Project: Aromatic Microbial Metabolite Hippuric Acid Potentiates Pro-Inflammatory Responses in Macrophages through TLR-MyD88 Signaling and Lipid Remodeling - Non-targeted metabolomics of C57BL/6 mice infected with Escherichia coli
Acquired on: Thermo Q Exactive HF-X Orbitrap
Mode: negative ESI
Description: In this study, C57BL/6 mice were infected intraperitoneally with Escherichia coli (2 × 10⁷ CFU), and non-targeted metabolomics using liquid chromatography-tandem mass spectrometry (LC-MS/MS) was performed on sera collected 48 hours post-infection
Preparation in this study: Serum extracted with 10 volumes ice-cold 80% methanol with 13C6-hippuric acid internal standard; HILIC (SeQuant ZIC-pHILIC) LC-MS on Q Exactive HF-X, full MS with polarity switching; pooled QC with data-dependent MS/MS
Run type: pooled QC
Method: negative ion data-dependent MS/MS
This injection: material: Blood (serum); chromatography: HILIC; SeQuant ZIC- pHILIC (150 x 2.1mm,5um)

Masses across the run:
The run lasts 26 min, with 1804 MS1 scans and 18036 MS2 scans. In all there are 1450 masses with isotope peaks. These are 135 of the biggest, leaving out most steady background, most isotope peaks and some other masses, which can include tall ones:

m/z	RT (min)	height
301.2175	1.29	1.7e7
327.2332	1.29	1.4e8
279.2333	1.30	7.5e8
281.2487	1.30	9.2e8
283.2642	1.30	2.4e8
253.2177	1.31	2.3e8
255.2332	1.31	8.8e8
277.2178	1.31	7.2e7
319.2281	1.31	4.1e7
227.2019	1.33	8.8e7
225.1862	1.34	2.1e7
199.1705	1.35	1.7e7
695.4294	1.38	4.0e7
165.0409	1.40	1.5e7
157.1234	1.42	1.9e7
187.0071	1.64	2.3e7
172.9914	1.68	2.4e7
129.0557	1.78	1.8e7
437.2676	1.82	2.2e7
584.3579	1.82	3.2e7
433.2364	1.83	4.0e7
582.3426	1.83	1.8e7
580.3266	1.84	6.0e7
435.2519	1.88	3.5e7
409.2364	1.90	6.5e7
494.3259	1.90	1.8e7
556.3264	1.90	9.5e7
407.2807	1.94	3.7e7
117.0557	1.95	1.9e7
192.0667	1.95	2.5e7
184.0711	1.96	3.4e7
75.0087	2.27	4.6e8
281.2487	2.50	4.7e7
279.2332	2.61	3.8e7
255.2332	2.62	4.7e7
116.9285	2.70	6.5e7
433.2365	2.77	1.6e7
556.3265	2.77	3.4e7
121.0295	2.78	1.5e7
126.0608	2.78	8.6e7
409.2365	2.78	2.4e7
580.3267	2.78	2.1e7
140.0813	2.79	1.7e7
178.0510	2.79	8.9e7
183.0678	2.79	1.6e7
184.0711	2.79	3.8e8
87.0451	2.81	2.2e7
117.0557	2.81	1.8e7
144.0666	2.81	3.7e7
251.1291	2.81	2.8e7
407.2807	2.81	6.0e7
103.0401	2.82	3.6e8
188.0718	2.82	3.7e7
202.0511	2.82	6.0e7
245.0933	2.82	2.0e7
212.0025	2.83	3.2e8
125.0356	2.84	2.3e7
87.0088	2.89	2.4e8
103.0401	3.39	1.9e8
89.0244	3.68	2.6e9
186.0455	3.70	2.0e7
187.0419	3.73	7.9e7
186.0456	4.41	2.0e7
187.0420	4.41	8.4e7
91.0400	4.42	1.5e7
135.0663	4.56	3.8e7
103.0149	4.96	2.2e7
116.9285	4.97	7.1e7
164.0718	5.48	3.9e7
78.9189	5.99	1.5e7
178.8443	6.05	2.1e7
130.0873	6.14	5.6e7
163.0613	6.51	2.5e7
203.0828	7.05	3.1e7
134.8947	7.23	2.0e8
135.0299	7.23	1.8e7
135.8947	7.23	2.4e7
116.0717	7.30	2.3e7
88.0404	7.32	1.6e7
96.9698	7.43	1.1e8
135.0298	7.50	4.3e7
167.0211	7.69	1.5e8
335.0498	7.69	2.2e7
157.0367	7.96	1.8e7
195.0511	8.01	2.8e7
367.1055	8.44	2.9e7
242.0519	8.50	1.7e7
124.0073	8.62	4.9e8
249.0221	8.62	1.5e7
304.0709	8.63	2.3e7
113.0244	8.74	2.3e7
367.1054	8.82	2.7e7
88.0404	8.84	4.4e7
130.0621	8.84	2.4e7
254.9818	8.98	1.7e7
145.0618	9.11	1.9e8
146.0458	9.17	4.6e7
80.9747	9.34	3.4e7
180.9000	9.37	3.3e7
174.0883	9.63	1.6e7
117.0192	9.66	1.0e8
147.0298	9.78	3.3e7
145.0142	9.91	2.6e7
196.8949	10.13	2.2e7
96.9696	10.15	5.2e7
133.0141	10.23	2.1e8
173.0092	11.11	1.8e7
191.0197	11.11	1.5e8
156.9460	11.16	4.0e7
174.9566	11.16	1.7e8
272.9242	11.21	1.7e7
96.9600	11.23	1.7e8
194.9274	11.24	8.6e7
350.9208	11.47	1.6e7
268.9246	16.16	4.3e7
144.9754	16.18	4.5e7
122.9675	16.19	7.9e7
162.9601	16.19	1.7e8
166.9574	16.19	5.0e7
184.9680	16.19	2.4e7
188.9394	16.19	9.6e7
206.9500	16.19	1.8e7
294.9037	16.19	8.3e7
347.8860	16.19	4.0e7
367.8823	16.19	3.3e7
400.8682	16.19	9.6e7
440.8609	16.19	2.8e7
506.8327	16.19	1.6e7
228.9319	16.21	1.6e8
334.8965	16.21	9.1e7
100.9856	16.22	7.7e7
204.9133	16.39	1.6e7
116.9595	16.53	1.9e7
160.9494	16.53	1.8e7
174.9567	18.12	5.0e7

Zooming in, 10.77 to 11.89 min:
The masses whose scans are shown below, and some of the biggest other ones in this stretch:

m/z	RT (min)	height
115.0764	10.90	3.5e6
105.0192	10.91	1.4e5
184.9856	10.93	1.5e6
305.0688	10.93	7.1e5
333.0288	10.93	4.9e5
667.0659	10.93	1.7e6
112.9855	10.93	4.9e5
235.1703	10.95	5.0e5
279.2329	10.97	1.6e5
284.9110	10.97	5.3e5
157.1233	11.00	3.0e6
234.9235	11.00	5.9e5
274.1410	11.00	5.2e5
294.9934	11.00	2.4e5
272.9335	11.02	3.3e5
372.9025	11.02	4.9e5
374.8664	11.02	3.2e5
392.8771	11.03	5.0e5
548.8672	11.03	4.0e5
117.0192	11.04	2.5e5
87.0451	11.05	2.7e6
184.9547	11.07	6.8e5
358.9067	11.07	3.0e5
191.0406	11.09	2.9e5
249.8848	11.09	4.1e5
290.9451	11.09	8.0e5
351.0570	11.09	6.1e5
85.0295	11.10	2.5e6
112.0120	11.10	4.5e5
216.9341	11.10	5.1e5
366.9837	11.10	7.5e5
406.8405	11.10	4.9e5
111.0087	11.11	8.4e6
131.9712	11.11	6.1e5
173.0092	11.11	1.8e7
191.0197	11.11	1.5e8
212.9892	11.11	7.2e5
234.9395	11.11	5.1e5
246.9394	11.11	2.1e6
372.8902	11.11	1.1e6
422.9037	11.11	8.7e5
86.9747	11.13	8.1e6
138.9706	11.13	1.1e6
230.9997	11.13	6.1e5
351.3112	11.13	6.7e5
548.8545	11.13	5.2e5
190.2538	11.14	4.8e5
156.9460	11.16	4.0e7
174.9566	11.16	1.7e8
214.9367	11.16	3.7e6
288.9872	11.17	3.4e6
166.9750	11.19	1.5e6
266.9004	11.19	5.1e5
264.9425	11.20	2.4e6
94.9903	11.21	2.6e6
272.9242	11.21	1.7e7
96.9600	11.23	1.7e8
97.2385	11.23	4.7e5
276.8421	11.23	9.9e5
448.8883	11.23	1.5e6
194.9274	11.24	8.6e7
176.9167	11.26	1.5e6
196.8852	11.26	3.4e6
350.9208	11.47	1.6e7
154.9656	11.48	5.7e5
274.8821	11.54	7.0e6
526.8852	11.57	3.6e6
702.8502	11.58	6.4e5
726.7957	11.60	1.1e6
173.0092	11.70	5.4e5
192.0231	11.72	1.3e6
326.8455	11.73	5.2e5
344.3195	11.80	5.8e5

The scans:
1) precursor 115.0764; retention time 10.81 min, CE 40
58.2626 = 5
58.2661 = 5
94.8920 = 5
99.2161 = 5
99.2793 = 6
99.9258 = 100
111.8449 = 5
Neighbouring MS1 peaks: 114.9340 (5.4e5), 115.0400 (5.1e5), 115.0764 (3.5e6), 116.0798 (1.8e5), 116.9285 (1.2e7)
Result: Best ion formula, uncertain: C6H11O2-. Some main peaks are unassigned, so the spectrum may be mixed.

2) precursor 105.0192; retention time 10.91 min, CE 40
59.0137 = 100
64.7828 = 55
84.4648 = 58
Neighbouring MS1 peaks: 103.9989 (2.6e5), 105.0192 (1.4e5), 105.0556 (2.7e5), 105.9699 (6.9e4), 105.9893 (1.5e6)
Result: Best ion formula, uncertain: C3H5O4-. This ion alone may not settle the call. Some main peaks are unassigned, so the spectrum may be mixed. The spectrum may be mixed.

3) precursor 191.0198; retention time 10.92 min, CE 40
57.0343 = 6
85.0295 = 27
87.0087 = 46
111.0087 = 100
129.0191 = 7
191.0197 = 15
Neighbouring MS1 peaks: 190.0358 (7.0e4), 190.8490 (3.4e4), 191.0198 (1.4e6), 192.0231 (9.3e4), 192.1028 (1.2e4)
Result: C6H8O7, seen as [M-H]-. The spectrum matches Citric acid, O=C(O)CC(O)(CC(=O)O)C(=O)O (MSI level 2). Compound class: Carboxylic acids and derivatives.
Peak assignments: 57.0343 C3H5O-; 85.0295 C4H5O2-; 87.0087 C3H3O3-; 111.0087 C5H3O3-; 129.0191 C5H5O4-; 191.0197 C6H7O7- precursor

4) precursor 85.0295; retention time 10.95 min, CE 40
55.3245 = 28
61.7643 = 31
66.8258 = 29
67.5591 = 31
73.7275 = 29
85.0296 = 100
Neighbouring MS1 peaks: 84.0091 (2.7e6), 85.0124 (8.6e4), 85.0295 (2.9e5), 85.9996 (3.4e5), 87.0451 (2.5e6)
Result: Composition C4H5O2-; not identified further. May be an in-source fragment. Some main peaks are unassigned, so the spectrum may be mixed.

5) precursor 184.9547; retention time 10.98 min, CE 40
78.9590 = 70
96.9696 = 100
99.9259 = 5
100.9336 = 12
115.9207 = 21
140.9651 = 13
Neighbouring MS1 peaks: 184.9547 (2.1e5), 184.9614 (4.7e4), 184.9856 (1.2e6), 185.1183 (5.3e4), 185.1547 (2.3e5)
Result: Likely inorganic or metal-containing ion. Estimated probability 0.80. The spectrum may be mixed.

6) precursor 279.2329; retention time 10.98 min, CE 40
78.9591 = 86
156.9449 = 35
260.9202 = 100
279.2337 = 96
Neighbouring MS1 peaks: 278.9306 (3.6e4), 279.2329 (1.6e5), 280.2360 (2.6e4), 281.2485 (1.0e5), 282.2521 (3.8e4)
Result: Best ion formula, uncertain: C18H31O2-. Some main peaks are unassigned, so the spectrum may be mixed.

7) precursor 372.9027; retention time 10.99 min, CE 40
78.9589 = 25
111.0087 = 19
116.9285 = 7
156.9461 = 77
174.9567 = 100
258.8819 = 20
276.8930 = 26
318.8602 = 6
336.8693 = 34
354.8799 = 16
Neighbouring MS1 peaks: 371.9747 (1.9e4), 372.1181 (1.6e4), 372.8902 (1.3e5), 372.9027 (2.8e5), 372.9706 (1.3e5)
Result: Likely inorganic or metal-containing ion. Estimated probability 0.80.

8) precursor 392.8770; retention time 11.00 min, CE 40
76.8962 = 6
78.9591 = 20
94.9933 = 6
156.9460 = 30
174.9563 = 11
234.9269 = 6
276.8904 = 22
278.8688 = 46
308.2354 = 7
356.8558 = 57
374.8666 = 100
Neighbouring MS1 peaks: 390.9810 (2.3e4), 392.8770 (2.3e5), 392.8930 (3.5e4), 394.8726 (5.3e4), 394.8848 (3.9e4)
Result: Likely inorganic or metal-containing ion. Estimated probability 0.80.

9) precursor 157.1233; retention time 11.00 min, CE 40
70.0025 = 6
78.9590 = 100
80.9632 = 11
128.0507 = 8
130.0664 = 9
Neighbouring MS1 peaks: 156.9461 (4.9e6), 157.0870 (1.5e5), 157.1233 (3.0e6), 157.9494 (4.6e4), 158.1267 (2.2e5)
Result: Best ion formula, uncertain: C9H17O2-. Some main peaks are unassigned, so the spectrum may be mixed. The spectrum may be mixed.

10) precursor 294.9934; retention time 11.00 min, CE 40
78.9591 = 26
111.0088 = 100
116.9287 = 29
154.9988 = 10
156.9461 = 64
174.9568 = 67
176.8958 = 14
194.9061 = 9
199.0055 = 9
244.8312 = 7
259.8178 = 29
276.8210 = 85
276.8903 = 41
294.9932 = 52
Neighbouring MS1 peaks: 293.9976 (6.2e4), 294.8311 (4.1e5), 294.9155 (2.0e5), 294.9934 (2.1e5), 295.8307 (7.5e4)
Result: Likely inorganic or metal-containing ion. Estimated probability 0.65. The spectrum may be mixed.

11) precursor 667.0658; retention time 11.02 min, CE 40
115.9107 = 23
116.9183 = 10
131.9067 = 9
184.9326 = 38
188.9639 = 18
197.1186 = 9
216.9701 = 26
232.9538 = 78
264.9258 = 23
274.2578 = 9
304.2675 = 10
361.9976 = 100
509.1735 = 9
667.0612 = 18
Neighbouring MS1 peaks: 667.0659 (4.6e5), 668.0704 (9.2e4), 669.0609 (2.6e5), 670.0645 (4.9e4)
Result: Likely inorganic or metal-containing ion. Estimated probability 0.80.

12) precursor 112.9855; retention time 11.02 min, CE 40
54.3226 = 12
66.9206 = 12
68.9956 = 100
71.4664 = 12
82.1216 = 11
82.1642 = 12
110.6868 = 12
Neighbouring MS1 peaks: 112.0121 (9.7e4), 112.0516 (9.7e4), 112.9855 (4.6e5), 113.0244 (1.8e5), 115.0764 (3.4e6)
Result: [M-H]- of C2HF3O2; best candidate, uncertain: Trifluoroacetic acid, O=C(O)C(F)(F)F. Estimated probability 0.51.
Peak assignments: 68.9956 CF3-
Structure candidates for C2HF3O2 [M-H]-, most likely first: Trifluoroacetic acid, O=C(O)C(F)(F)F, p=0.51; 2,2-difluoro-2-hydroxyacetyl fluoride, O=C(F)C(O)(F)F, p=0.06; 3,3,4-trifluorodioxetane, FC1OOC1(F)F, p=0.03; none of these, p=0.40

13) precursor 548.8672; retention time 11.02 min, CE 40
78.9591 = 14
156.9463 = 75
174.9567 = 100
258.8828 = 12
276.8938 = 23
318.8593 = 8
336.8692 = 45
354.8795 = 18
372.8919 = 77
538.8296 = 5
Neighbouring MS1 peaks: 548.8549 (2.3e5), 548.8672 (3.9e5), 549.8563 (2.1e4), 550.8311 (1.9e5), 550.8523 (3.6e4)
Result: Likely inorganic or metal-containing ion. Estimated probability 0.80.

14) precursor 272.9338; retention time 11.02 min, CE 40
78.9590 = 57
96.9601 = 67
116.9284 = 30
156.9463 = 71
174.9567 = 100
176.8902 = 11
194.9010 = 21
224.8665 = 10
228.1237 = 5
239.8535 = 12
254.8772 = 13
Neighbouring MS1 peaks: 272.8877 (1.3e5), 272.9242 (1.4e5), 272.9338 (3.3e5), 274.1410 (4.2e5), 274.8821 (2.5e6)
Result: Likely inorganic or metal-containing ion. Estimated probability 0.80. The spectrum may be mixed.

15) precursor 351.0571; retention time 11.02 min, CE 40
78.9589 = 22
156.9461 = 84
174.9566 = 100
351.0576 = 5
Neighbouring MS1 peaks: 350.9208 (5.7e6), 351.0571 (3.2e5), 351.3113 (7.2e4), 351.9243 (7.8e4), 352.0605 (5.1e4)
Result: Likely inorganic or metal-containing ion. Estimated probability 0.80. The spectrum may be mixed.

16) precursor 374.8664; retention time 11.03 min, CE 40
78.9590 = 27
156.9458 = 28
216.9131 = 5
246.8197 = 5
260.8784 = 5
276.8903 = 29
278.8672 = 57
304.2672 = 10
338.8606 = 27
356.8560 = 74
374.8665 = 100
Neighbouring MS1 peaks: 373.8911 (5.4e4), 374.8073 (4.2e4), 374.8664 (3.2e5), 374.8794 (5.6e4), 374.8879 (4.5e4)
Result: Likely inorganic or metal-containing ion. Estimated probability 0.80.

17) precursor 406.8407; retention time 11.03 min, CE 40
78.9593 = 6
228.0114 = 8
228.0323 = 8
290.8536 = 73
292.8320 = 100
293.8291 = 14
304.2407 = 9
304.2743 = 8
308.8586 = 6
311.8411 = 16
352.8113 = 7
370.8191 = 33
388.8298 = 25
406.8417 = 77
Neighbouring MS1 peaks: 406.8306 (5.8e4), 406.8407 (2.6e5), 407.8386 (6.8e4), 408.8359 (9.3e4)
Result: Likely inorganic or metal-containing ion. Estimated probability 0.80.

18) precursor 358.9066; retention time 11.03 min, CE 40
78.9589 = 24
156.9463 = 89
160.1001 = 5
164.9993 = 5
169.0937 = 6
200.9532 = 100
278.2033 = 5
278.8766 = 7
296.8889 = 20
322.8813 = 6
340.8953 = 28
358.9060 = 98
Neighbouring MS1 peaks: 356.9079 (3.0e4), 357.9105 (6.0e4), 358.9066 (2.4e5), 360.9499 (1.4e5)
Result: Likely inorganic or metal-containing ion. Estimated probability 0.80.

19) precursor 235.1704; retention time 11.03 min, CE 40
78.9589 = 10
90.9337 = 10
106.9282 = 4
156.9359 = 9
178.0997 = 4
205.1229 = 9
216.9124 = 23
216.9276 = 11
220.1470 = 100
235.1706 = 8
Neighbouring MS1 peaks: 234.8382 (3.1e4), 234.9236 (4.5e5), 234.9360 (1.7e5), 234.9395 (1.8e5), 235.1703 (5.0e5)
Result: [M-H]- of C15H24O2; best candidate, uncertain: 2,6-di-tert-butyl-4-methoxyphenol, COc1cc(C(C)(C)C)c(O)c(C(C)(C)C)c1. A better scan would help confirm this. Estimated probability 0.50. The spectrum may be mixed.
Peak assignments: 205.1229 C13H17O2-; 220.1470 C14H20O2-•; 235.1706 C15H23O2- precursor
Structure candidates for C15H24O2 [M-H]-, most likely first: 2,6-di-tert-butyl-4-methoxyphenol, COc1cc(C(C)(C)C)c(O)c(C(C)(C)C)c1, p=0.50; 2,5-Di-tert-butyl-4-methoxyphenol, COc1cc(C(C)(C)C)c(O)cc1C(C)(C)C, p=0.15; none of these, p=0.35

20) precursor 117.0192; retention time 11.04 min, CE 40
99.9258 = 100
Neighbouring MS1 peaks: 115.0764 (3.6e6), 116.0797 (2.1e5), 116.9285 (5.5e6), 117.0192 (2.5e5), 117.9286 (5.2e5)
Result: Best ion formula, uncertain: C4H5O4-. A better scan would help confirm this. The spectrum may be mixed.

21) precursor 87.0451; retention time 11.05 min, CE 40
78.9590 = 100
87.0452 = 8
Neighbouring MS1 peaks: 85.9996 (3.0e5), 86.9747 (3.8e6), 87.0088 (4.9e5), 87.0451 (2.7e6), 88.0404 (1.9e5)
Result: Best ion formula, uncertain: C4H7O2-. Some main peaks are unassigned, so the spectrum may be mixed. The spectrum may be mixed.

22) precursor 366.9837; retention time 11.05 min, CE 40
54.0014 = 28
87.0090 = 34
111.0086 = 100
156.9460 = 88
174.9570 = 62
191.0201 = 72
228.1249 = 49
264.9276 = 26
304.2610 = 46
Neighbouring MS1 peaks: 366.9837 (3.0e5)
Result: Best ion formula, uncertain: C7H13O13P2-. Estimated probability 0.89.
Peak assignments: 87.0090 C3H3O3-; 111.0086 C5H3O3-; 156.9460 CH3O5P2-; 174.9570 CH5O6P2-; 191.0201 C6H7O7-

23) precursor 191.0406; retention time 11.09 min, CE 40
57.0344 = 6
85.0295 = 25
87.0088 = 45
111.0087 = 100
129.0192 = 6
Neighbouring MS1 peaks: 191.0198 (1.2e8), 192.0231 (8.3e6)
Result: Formula: undetermined. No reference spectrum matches. The spectrum may be mixed.

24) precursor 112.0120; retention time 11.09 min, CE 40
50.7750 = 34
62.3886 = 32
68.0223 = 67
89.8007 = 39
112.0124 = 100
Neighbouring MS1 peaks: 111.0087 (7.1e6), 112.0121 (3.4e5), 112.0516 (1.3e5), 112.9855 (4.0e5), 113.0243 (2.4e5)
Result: Best ion formula, uncertain: C5H3O3-. The selected precursor is its M+1 isotope peak.

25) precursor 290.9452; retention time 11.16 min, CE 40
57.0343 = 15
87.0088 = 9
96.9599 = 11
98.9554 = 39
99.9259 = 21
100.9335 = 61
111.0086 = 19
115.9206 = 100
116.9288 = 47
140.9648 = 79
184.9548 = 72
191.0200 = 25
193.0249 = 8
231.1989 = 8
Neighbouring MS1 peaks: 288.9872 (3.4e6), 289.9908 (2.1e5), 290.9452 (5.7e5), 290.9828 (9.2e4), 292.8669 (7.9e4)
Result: Likely inorganic or metal-containing ion. Estimated probability 0.80.

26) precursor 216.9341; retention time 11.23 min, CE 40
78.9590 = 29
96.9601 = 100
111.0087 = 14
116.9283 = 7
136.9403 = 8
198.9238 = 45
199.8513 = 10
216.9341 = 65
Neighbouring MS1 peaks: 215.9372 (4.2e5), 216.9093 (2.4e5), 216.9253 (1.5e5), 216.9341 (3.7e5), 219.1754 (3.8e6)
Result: Likely inorganic or metal-containing ion. Estimated probability 0.80. The spectrum may be mixed.

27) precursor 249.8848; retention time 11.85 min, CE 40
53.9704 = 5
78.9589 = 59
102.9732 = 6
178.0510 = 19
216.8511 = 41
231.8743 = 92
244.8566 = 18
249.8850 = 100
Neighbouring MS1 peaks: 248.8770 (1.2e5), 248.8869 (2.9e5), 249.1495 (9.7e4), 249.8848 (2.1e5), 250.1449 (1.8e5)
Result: Likely inorganic or metal-containing ion. Estimated probability 0.80.

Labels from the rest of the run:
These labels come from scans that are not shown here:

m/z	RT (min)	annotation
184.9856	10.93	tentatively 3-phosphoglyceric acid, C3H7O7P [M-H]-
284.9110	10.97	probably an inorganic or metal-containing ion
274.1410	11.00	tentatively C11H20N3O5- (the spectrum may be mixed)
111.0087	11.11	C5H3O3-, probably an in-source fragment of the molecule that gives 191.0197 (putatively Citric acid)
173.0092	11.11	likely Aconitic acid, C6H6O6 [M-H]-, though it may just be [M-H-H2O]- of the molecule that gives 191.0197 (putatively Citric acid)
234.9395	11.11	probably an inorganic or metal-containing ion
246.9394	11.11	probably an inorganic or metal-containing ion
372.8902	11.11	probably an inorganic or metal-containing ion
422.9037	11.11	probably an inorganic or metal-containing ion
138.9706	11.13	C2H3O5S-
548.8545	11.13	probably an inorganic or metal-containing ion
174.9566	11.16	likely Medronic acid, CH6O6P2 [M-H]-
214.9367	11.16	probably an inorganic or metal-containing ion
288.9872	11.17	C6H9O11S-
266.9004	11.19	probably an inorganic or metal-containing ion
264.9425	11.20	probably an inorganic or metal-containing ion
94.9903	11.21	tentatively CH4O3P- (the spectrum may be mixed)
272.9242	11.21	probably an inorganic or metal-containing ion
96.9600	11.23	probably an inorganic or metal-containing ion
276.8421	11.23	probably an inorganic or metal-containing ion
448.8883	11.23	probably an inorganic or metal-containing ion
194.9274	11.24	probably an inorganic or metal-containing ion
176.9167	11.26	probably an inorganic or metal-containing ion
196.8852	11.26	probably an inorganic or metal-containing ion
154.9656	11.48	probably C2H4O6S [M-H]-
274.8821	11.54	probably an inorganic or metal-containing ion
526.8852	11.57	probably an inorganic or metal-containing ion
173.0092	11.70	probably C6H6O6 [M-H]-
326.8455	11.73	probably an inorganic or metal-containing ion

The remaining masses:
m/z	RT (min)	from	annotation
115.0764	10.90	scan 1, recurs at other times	tentatively C6H11O2- (the spectrum may be mixed) (perhaps background, or a peak's tail)
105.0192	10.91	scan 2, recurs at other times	tentatively C3H5O4- (the spectrum may be mixed) (perhaps background, or a peak's tail)
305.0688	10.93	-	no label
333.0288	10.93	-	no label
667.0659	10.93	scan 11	probably an inorganic or metal-containing ion
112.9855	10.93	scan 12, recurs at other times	tentatively Trifluoroacetic acid, C2HF3O2 [M-H]-, usually a lab contaminant (perhaps background, or a peak's tail)
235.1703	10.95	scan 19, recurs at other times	tentatively 2,6-di-tert-butyl-4-methoxyphenol, C15H24O2 [M-H]- (the spectrum may be mixed), usually a lab contaminant (perhaps background, or a peak's tail)
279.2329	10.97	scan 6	tentatively C18H31O2- (the spectrum may be mixed)
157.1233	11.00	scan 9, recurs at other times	tentatively C9H17O2- (the spectrum may be mixed) (perhaps background, or a peak's tail)
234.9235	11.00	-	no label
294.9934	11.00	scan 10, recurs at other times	probably an inorganic or metal-containing ion (perhaps background, or a peak's tail)
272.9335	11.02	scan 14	probably an inorganic or metal-containing ion
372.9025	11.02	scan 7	probably an inorganic or metal-containing ion
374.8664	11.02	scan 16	probably an inorganic or metal-containing ion
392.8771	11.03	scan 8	probably an inorganic or metal-containing ion
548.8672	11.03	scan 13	probably an inorganic or metal-containing ion
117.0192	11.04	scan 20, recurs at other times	tentatively C4H5O4- (the spectrum may be mixed) (perhaps background, or a peak's tail)
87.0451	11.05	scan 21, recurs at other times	tentatively C4H7O2- (the spectrum may be mixed) (perhaps background, or a peak's tail)
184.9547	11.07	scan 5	probably an inorganic or metal-containing ion
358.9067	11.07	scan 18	probably an inorganic or metal-containing ion
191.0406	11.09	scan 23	no label
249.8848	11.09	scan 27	probably an inorganic or metal-containing ion
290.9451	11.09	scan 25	probably an inorganic or metal-containing ion
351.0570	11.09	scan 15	probably an inorganic or metal-containing ion
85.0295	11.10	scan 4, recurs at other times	probably C4H5O2- (the spectrum may be mixed) (perhaps background, or a peak's tail)
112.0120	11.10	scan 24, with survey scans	probably an isotope peak of 111.0087
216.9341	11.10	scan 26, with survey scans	probably an isotope peak of 214.9367
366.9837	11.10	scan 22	tentatively C7H13O13P2-
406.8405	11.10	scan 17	probably an inorganic or metal-containing ion
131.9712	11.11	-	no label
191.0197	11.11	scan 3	putatively Citric acid, C6H8O7 [M-H]-
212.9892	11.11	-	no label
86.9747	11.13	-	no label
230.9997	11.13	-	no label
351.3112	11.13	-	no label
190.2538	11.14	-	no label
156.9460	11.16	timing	probably [M-H-H2O]- of the molecule that gives 174.9566 (likely Medronic acid)
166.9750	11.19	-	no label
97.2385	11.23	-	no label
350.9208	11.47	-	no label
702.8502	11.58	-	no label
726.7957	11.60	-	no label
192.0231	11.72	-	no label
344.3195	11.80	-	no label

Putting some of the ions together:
- At 11.11 min, 2 masses probably come from one molecule, putatively Citric acid (C6H8O7): 191.0197 [M-H]- and 111.0087 fragment.
- At 11.16 min, 2 masses probably come from one molecule, likely Medronic acid (CH6O6P2): 174.9566 [M-H]- and 156.9460 [M-H-H2O]-.